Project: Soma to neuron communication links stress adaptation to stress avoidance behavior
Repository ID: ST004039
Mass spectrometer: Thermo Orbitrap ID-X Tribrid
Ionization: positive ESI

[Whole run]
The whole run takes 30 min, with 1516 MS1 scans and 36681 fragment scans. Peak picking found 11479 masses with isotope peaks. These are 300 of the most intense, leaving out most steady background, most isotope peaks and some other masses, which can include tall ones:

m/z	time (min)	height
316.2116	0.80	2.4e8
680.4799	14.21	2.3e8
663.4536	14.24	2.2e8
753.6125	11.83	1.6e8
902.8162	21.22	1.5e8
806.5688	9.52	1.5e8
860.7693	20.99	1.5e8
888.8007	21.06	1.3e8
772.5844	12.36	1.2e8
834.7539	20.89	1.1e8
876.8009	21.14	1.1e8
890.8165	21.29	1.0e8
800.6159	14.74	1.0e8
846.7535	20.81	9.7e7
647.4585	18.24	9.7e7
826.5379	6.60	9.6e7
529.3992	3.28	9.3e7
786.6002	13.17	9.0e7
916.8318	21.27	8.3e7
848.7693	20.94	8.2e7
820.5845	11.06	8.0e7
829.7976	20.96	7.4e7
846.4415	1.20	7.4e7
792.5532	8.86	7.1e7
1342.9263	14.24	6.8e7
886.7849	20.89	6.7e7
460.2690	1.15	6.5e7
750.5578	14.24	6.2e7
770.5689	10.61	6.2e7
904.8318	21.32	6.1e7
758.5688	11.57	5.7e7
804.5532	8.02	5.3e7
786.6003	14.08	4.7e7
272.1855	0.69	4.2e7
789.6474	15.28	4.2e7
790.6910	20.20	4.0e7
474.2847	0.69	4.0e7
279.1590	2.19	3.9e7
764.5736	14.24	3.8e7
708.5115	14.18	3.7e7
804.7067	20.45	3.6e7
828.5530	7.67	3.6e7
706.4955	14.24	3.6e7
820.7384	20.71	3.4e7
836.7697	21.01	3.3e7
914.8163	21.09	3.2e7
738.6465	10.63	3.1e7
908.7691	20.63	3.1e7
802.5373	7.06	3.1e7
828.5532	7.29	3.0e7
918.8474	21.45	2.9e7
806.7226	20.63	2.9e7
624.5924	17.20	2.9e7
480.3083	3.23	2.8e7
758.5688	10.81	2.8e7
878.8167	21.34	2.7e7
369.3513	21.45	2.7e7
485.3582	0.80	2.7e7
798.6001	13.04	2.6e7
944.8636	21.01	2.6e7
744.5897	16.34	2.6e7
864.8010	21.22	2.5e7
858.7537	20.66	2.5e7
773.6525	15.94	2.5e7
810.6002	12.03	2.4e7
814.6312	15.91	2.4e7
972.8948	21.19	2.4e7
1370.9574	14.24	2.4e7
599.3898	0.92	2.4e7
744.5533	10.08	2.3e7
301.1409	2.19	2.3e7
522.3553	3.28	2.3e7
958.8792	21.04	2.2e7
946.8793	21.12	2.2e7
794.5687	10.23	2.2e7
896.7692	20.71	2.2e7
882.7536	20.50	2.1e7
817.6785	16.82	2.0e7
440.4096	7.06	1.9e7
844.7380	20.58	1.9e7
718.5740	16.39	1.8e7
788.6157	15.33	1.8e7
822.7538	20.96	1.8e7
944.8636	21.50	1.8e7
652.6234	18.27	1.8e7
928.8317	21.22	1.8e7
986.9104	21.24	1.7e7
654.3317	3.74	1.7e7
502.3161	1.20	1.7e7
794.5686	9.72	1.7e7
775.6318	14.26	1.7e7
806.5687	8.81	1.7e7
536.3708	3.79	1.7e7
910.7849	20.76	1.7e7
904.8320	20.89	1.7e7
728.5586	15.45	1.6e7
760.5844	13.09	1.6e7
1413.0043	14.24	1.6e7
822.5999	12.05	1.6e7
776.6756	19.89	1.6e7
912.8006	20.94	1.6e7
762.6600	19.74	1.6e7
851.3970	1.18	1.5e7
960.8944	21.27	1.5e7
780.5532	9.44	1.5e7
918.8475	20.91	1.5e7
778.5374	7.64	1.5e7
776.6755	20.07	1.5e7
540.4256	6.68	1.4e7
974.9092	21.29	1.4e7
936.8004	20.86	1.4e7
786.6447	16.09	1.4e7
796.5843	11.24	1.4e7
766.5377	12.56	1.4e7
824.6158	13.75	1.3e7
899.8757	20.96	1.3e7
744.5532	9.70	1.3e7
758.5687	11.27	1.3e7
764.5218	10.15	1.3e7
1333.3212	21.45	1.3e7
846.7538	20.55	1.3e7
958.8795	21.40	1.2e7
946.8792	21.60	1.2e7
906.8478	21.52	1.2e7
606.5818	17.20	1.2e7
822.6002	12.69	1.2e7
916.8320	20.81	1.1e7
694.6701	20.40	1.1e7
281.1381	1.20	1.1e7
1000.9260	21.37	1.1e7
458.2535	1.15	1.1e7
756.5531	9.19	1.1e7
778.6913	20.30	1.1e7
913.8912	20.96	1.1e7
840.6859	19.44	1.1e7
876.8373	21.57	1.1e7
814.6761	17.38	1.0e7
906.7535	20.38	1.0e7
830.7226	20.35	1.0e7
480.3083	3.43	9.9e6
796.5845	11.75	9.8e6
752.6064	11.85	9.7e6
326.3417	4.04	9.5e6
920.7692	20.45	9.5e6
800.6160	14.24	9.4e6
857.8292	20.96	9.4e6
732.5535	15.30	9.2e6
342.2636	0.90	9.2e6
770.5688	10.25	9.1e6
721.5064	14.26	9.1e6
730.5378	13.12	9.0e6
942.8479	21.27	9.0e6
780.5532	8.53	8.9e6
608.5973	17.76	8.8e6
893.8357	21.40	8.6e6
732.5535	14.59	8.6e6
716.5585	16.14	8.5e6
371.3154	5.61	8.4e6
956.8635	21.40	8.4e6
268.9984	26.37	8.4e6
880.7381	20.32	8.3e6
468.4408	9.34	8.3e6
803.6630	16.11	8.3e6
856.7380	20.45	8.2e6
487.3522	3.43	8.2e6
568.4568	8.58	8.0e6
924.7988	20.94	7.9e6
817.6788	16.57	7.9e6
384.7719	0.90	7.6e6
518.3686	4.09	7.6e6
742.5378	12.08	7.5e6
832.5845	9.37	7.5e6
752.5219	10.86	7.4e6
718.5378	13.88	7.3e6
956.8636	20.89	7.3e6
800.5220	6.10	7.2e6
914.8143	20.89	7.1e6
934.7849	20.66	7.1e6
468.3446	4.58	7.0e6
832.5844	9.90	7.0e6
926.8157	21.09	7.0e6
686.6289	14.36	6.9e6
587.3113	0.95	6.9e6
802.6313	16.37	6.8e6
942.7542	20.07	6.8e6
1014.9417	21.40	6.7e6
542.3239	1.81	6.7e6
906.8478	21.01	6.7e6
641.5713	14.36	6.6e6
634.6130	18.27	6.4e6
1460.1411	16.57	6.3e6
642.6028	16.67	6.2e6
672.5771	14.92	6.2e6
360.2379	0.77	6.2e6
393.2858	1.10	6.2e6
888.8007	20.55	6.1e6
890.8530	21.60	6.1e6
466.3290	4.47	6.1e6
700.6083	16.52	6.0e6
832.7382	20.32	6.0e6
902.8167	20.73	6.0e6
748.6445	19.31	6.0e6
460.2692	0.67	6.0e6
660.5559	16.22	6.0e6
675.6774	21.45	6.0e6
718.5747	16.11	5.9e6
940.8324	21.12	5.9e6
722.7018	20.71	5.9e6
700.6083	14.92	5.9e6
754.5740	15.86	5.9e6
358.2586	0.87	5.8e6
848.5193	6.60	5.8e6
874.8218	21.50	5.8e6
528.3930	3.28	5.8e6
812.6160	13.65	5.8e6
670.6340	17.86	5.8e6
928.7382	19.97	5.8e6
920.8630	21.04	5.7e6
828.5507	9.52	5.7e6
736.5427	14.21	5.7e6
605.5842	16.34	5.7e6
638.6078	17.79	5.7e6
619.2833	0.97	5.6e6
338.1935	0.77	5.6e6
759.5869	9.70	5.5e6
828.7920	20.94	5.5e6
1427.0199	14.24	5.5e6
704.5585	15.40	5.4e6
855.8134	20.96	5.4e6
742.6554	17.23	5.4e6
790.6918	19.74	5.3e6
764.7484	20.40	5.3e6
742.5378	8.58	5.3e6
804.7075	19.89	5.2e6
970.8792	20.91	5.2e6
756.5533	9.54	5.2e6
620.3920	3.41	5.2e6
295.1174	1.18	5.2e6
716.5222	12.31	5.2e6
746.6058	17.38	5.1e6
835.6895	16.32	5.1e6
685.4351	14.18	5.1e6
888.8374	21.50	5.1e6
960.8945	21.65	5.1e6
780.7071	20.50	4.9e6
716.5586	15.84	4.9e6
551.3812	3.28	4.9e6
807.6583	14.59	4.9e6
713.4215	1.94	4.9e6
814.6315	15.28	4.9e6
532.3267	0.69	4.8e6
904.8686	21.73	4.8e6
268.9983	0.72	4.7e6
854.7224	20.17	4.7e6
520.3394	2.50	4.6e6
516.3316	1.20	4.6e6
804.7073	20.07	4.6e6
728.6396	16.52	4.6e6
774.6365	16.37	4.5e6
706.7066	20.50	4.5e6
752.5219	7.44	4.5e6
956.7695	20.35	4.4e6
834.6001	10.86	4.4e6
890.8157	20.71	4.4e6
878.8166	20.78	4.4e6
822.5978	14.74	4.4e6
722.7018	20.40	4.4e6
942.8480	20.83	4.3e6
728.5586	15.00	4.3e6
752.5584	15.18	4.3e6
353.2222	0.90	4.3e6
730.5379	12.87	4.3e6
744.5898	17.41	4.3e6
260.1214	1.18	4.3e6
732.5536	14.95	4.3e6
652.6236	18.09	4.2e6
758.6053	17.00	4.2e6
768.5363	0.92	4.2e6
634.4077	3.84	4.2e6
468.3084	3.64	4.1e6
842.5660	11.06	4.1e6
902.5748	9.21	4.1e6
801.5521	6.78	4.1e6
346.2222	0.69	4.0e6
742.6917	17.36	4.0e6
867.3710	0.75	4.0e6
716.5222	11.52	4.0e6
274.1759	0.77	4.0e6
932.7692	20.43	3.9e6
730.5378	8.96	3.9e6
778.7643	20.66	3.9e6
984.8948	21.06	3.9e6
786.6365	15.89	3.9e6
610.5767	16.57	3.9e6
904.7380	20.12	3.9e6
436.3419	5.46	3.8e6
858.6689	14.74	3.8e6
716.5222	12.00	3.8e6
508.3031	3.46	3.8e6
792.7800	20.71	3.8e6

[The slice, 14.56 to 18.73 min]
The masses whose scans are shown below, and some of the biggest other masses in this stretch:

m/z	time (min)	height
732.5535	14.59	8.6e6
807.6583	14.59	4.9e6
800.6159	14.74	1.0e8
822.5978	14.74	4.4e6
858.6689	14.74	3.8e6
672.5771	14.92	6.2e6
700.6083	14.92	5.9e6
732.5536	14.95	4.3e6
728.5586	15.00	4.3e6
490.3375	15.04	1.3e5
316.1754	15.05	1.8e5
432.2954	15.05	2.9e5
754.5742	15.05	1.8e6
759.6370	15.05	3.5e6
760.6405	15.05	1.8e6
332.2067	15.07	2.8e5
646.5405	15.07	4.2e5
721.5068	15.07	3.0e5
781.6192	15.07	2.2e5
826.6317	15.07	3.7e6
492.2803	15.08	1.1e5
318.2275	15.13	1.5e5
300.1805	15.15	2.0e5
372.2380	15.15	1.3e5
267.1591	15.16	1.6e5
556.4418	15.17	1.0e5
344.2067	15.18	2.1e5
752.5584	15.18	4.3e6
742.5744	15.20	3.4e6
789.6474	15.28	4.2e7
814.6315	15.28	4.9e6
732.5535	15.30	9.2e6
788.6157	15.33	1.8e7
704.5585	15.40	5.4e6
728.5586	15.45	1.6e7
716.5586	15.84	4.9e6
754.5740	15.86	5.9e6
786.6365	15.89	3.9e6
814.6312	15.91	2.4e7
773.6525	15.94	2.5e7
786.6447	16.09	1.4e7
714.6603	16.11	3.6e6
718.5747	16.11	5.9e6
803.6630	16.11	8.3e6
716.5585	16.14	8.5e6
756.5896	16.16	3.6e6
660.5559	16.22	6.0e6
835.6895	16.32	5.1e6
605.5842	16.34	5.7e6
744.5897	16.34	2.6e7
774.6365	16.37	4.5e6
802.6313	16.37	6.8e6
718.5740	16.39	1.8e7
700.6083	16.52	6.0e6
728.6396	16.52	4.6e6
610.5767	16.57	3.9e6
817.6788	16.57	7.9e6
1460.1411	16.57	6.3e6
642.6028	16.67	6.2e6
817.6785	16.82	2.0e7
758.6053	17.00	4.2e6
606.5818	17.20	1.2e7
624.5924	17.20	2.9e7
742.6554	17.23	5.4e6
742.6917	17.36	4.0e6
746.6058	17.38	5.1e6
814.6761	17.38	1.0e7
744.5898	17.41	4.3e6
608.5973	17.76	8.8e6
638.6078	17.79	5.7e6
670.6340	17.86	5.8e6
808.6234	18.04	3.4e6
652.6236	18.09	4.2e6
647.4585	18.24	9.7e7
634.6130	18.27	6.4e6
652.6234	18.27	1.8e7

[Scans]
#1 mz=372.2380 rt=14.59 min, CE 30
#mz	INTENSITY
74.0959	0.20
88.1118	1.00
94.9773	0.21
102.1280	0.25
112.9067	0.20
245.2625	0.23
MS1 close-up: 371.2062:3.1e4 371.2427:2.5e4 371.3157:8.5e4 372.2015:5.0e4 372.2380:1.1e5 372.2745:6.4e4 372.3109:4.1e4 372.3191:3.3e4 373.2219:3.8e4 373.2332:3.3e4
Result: Fragments with one fitting formula: 102.1280 C6H16N+, 88.1118 C5H14N+, 74.0959 C4H12N+. The spectrum may be mixed.

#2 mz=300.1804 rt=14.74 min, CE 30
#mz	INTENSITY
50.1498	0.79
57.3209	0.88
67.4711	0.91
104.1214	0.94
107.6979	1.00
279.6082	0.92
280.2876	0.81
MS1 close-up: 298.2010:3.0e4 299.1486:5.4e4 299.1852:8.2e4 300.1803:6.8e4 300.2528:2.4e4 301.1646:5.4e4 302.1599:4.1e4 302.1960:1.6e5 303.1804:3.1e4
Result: Tentative composition C15H26NO5+. A better scan would help confirm this. Some main peaks are unassigned, so the spectrum may be mixed.

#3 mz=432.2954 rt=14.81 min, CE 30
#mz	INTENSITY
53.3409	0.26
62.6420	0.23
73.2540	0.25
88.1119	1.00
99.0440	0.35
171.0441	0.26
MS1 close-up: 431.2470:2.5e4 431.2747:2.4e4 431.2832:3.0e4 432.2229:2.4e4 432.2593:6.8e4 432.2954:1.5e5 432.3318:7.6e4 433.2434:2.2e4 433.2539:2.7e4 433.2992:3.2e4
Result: Tentative composition C22H42NO7+. Confidence 0.52. The spectrum may be mixed.
Annotated peaks: m/z 171.0441 C11H7O2+; m/z 99.0440 C5H7O2+; m/z 88.1119 C5H14N+

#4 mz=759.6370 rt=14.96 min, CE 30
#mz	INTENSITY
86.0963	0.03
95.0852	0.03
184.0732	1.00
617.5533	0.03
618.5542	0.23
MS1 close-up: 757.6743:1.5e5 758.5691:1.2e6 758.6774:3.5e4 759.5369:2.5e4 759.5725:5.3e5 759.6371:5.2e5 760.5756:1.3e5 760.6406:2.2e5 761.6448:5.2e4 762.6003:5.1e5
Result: Lipid SM 38:1;O2 (C43H87N2O6P, [M+H]+); chains and positions are not fixed. Confidence 0.97.
Annotated peaks: m/z 184.0732 C5H15NO4P+

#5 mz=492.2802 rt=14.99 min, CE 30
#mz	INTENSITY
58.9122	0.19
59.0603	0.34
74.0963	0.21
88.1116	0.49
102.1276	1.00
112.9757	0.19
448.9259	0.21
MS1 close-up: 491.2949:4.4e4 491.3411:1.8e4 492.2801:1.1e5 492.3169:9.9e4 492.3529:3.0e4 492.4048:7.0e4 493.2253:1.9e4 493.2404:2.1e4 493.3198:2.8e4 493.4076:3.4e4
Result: Fragments with one fitting formula: 102.1276 C6H16N+, 88.1116 C5H14N+, 74.0963 C4H12N+, 59.0603 C2H7N2+. The spectrum may be mixed.

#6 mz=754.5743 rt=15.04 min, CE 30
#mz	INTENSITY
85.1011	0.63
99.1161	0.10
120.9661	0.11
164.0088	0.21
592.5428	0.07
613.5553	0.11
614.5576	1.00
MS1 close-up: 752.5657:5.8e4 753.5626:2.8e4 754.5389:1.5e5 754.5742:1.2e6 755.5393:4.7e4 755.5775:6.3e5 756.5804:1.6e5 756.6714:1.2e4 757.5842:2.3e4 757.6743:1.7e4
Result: Ion formula C43H81NO7P+; adduct and structure open. A better scan would help confirm this.

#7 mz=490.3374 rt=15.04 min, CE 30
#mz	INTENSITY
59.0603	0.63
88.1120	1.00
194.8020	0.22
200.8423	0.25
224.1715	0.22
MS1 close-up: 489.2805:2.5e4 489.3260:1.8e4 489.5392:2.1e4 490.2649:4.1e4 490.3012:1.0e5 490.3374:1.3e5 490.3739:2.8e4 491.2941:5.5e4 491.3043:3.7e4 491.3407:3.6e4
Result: Fragments with one fitting formula: 88.1120 C5H14N+, 59.0603 C2H7N2+. The spectrum may be mixed.

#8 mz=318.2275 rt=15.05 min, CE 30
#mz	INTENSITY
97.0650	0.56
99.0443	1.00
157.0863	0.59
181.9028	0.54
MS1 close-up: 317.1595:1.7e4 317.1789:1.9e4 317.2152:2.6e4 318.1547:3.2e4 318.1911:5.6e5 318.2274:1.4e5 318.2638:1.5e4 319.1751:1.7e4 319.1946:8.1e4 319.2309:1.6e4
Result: Tentative composition C16H32NO5+. Confidence 0.81. The spectrum may be mixed.
Annotated peaks: m/z 157.0863 C8H13O3+; m/z 99.0443 C5H7O2+; m/z 97.0650 C6H9O+

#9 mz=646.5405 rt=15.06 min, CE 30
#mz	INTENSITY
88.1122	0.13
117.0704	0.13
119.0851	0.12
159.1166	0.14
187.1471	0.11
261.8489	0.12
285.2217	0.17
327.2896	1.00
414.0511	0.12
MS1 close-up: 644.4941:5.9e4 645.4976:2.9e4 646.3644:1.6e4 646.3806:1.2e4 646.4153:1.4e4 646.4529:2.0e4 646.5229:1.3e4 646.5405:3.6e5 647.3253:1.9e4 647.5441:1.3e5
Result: Likely formula C40H68O5 ([M+NH4]+, ion C40H72NO5+). Confidence 0.95. Likely class: Glycerolipids.
Annotated peaks: m/z 327.2896 C20H39O3+; m/z 285.2217 C20H29O+; m/z 187.1471 C14H19+; m/z 159.1166 C12H15+; m/z 119.0851 C9H11+; m/z 117.0704 C9H9+

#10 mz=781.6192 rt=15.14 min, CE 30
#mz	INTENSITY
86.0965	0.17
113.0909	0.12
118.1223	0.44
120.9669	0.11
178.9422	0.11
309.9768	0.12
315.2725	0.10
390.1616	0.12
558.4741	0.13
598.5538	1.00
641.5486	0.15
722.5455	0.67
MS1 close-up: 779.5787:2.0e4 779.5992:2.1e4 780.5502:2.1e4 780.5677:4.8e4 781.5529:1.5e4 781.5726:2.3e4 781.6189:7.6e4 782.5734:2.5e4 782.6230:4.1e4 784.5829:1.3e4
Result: Appears at about the same time as scan 4, and together they fit one molecule, C43H87N2O6P, as [M+H]+ there and [M+Na]+ here. Likely the lipid SM 38:1;O2 (C43H87N2O6P, [M+Na]+). Confidence 0.86.
Annotated peaks: m/z 722.5455 C40H78NNaO6P+ loss of C3H9N; m/z 118.1223 C6H16NO+; m/z 86.0965 C5H12N+

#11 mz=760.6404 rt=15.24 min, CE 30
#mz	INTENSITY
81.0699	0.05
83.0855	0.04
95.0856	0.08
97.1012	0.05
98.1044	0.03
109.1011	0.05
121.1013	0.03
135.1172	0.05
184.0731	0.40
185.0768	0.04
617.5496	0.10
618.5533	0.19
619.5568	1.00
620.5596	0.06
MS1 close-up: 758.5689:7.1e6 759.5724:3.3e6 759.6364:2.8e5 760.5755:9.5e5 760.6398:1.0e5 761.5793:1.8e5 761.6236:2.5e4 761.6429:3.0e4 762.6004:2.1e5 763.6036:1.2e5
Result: Lipid SM 38:1;O2 (C43H87N2O6P, [M+H]+); chains and positions are not fixed. What was isolated is the M+1 isotope of that ion. Confidence 0.91. The spectrum may be mixed.

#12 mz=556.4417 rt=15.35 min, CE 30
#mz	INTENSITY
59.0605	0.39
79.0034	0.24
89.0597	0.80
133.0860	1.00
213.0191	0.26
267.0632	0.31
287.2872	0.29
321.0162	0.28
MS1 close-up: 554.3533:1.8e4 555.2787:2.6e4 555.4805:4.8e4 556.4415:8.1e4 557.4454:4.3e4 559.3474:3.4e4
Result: [M+NH4]+ of C28H58O9; a weak lead is Octaethylene glycol monododecyl ether, CCCCCCCCCCCCOCCOCCOCCOCCOCCOCCOCCOCCO or something close to it. Confidence 0.52.
Annotated peaks: m/z 133.0860 C6H13O3+; m/z 89.0597 C4H9O2+

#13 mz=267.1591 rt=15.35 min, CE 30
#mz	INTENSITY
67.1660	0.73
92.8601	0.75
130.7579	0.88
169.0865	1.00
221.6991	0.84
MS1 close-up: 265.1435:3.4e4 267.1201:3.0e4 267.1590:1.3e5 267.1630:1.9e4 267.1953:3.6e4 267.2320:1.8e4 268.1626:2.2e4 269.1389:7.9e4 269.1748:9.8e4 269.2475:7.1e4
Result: Ion formula C15H23O4+; adduct and structure open. A better scan would help confirm this. Some main peaks are unassigned, so the spectrum may be mixed.

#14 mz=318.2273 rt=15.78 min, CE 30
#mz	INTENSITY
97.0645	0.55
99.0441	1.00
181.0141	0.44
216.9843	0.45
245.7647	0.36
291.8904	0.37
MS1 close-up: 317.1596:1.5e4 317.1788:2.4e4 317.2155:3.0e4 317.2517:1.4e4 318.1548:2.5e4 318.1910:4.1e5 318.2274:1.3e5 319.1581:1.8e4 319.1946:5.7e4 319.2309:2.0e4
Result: Tentative composition C16H32NO5+. A better scan would help confirm this. Some main peaks are unassigned, so the spectrum may be mixed. The spectrum may be mixed.

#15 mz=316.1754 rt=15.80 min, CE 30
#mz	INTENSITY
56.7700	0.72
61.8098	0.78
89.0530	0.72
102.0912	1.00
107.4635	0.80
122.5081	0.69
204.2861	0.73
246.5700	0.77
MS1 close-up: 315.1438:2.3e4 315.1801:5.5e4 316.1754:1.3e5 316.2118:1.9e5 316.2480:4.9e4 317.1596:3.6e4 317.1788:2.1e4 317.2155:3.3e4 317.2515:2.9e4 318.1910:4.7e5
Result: Tentative composition C15H26NO6+. A better scan would help confirm this. Some main peaks are unassigned, so the spectrum may be mixed. The spectrum may be mixed.

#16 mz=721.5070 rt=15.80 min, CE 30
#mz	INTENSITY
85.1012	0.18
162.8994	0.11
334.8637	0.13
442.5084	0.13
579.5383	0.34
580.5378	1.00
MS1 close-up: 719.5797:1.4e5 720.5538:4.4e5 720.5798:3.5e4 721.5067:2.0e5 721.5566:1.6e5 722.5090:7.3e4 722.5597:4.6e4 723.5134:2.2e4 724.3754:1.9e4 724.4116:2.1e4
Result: Tentative composition C44H70N2O4P+. This ion alone may not settle the call.

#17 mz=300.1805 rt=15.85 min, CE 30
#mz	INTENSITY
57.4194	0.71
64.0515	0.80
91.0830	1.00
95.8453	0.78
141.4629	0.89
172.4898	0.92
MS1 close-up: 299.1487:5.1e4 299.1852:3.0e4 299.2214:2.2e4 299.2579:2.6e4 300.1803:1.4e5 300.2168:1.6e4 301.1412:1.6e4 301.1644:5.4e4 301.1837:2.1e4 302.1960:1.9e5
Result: Tentative composition C15H26NO5+. This ion alone may not settle the call. Some main peaks are unassigned, so the spectrum may be mixed.

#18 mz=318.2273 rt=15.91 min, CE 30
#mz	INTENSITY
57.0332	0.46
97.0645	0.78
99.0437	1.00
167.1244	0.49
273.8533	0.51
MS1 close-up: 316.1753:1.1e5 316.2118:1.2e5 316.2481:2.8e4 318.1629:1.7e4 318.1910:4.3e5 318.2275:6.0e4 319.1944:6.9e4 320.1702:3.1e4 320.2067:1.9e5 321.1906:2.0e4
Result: Tentative composition C16H32NO5+. A better scan would help confirm this. Confidence 0.89. The spectrum may be mixed.
Annotated peaks: m/z 99.0437 C5H7O2+; m/z 97.0645 C6H9O+; m/z 57.0332 C3H5O+

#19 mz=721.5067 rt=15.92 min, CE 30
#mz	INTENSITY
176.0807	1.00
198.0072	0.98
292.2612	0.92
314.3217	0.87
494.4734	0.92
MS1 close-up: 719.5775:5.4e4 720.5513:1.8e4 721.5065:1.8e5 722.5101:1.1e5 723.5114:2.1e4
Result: Tentative composition C44H70N2O4P+. This ion alone may not settle the call.

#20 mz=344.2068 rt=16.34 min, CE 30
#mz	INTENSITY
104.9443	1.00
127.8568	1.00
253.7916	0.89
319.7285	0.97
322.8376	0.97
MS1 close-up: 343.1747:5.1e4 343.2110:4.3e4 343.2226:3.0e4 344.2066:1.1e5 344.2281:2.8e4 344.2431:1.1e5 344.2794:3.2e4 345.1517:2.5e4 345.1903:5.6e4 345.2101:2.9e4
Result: Tentative composition C17H30NO6+. This ion alone may not settle the call. Some main peaks are unassigned, so the spectrum may be mixed. The spectrum may be mixed.

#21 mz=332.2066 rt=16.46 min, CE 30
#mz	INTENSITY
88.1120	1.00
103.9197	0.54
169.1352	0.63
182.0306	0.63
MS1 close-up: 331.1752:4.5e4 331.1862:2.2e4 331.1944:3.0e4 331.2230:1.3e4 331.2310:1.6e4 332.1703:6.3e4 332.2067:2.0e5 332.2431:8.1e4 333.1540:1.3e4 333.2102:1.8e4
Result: Tentative composition C16H30NO6+. This ion alone may not settle the call. Some main peaks are unassigned, so the spectrum may be mixed.

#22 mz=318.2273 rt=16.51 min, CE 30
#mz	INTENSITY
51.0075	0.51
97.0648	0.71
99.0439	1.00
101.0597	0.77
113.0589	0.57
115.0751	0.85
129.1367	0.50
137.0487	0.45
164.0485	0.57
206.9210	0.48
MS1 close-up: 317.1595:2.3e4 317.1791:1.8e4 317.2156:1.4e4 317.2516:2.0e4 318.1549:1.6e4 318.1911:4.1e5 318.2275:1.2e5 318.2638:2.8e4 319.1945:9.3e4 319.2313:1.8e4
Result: Tentative composition C16H32NO5+. Confidence 0.57. The spectrum may be mixed.
Annotated peaks: m/z 115.0751 C6H11O2+; m/z 113.0589 C6H9O2+; m/z 101.0597 C5H9O2+; m/z 99.0439 C5H7O2+; m/z 97.0648 C6H9O+

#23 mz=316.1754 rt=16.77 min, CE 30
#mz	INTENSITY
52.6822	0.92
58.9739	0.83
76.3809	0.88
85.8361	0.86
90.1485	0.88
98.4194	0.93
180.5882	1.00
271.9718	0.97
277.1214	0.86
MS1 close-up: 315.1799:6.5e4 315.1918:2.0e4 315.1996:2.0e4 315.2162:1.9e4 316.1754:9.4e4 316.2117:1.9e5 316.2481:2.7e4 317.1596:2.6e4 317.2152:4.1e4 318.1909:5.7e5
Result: Tentative composition C15H26NO6+. This ion alone may not settle the call. Some main peaks are unassigned, so the spectrum may be mixed. The spectrum may be mixed.

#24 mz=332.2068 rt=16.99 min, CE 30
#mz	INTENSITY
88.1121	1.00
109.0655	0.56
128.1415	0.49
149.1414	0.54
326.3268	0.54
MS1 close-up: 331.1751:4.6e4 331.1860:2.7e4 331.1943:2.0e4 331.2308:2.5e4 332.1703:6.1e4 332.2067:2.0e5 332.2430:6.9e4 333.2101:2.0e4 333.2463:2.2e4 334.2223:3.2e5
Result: Tentative composition C16H30NO6+. A better scan would help confirm this. Some main peaks are unassigned, so the spectrum may be mixed.

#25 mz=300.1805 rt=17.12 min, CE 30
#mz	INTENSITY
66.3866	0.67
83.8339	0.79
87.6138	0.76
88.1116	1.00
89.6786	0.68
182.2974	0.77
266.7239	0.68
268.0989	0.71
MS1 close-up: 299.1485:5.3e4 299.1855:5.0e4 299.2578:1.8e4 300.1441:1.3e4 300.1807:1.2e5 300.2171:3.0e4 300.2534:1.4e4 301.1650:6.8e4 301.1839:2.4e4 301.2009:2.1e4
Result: Tentative composition C15H26NO5+. This ion alone may not settle the call. Some main peaks are unassigned, so the spectrum may be mixed.

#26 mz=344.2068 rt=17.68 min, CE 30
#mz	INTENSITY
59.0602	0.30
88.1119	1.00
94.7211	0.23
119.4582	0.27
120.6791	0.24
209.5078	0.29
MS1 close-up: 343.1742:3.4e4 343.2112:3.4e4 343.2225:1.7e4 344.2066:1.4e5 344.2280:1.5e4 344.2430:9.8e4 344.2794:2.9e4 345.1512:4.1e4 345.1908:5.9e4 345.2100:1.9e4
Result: Tentative composition C17H30NO6+. This ion alone may not settle the call. Some main peaks are unassigned, so the spectrum may be mixed. The spectrum may be mixed.

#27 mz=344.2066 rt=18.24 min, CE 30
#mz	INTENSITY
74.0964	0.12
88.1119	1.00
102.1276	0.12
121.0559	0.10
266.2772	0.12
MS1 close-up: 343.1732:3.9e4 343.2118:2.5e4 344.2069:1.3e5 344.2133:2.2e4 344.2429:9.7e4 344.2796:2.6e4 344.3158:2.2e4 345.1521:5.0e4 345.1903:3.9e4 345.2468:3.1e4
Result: Tentative composition C17H30NO6+. This ion alone may not settle the call. Confidence 0.73. The spectrum may be mixed.
Annotated peaks: m/z 102.1276 C6H16N+; m/z 88.1119 C5H14N+; m/z 74.0964 C4H12N+

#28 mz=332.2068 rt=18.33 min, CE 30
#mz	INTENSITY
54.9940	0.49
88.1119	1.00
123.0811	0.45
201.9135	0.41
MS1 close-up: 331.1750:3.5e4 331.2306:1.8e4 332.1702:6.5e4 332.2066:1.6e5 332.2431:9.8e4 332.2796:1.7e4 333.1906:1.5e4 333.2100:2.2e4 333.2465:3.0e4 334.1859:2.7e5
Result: Tentative composition C16H30NO6+. This ion alone may not settle the call. Confidence 0.81. The spectrum may be mixed.
Annotated peaks: m/z 123.0811 C8H11O+; m/z 88.1119 C5H14N+

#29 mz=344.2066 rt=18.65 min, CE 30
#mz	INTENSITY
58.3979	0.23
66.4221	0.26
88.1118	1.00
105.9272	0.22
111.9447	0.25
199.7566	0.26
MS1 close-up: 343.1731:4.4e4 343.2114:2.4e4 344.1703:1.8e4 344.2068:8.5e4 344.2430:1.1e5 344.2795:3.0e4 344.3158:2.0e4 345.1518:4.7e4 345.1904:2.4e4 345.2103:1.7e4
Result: Tentative composition C17H30NO6+. This ion alone may not settle the call. Some main peaks are unassigned, so the spectrum may be mixed. The spectrum may be mixed.

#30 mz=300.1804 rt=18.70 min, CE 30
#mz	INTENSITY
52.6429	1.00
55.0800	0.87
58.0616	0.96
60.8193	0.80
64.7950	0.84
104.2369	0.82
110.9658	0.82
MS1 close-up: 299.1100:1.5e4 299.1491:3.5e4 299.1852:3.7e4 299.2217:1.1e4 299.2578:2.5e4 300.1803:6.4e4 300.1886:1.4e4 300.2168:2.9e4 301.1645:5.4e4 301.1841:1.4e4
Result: Ion formula C15H26NO5+; adduct and structure open. This ion alone may not settle the call. Some main peaks are unassigned, so the spectrum may be mixed.

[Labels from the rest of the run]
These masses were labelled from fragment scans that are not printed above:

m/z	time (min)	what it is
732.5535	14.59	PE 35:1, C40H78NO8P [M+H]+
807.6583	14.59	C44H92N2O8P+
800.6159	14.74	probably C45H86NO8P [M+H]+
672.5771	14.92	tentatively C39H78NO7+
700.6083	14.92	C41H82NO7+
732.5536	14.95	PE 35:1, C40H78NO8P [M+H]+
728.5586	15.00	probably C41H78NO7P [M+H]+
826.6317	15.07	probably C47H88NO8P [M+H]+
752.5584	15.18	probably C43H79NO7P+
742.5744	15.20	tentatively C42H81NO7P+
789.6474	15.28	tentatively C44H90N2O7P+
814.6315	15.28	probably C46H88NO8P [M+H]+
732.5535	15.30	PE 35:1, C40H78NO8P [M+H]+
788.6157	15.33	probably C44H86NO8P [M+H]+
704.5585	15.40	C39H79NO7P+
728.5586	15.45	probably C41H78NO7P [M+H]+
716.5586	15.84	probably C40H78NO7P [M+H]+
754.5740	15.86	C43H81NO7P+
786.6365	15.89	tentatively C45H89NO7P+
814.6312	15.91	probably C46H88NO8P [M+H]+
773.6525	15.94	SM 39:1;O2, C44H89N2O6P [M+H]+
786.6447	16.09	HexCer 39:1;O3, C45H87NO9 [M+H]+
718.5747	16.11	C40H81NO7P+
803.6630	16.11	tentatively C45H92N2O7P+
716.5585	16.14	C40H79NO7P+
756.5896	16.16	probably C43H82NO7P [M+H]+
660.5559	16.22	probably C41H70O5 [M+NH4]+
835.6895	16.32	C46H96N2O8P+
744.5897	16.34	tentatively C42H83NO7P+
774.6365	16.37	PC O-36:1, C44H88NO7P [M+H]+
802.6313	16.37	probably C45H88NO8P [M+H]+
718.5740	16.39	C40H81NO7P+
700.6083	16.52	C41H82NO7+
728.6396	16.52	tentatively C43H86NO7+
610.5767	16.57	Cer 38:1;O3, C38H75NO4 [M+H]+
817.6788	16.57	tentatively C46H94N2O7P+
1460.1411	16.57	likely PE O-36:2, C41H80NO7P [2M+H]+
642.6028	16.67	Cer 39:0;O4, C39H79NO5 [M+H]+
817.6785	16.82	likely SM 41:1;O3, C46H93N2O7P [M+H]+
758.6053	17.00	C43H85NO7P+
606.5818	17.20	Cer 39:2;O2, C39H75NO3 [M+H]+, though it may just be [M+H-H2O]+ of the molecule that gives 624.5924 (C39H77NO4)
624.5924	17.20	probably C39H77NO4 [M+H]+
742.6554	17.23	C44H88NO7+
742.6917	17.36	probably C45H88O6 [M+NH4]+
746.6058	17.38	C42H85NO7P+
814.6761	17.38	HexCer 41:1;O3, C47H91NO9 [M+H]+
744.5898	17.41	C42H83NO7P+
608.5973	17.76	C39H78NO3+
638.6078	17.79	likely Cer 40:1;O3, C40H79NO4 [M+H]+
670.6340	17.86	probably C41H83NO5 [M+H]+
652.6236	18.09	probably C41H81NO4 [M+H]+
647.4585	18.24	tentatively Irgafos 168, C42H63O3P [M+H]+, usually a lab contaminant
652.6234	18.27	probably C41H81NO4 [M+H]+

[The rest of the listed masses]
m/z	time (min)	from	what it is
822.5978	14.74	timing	probably [M+Na]+ of the molecule that gives 800.6159 (C45H86NO8P)
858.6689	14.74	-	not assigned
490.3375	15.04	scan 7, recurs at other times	not assigned (perhaps background, or a peak's tail)
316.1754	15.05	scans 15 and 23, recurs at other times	tentatively C15H26NO6+ (the spectrum may be mixed) (perhaps background, or a peak's tail)
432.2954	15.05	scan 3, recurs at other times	tentatively C22H42NO7+ (the spectrum may be mixed) (perhaps background, or a peak's tail)
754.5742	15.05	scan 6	probably C43H81NO7P+
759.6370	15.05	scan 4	SM 38:1;O2, C43H87N2O6P [M+H]+
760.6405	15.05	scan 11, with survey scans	probably an isotope peak of 759.6370
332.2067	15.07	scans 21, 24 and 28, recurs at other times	tentatively C16H30NO6+ (the spectrum may be mixed) (perhaps background, or a peak's tail)
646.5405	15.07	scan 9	probably C40H68O5 [M+NH4]+
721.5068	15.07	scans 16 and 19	tentatively C44H70N2O4P+
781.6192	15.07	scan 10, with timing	probably [M+Na]+ of the molecule that gives 759.6370 (SM 38:1;O2)
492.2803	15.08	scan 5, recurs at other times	not assigned (perhaps background, or a peak's tail)
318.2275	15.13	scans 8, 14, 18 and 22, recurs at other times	tentatively C16H32NO5+ (the spectrum may be mixed) (perhaps background, or a peak's tail)
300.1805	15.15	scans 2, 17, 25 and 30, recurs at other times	tentatively C15H26NO5+ (the spectrum may be mixed) (perhaps background, or a peak's tail)
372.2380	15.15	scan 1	not assigned
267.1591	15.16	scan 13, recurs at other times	probably C15H23O4+ (the spectrum may be mixed) (perhaps background, or a peak's tail)
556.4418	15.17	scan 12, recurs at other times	tentatively Octaethylene glycol monododecyl ether or an isomer, C28H58O9 [M+NH4]+, usually a lab contaminant (perhaps background, or a peak's tail)
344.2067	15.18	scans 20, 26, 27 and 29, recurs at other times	tentatively C17H30NO6+ (the spectrum may be mixed) (perhaps background, or a peak's tail)
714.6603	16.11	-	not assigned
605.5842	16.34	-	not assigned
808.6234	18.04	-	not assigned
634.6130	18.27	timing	probably [M+H-H2O]+ of the molecule that gives 652.6234 (C41H81NO4)

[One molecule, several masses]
- At 14.74 min, 2 masses probably come from one molecule, C45H86NO8P: 800.6159 [M+H]+ and 822.5978 [M+Na]+.
- At 15.05 min, 2 masses probably come from one molecule, SM 38:1;O2 (C43H87N2O6P): 759.6370 [M+H]+ and 781.6192 [M+Na]+.
- At 18.27 min, 2 masses probably come from one molecule, C41H81NO4: 652.6234 [M+H]+ and 634.6130 [M+H-H2O]+.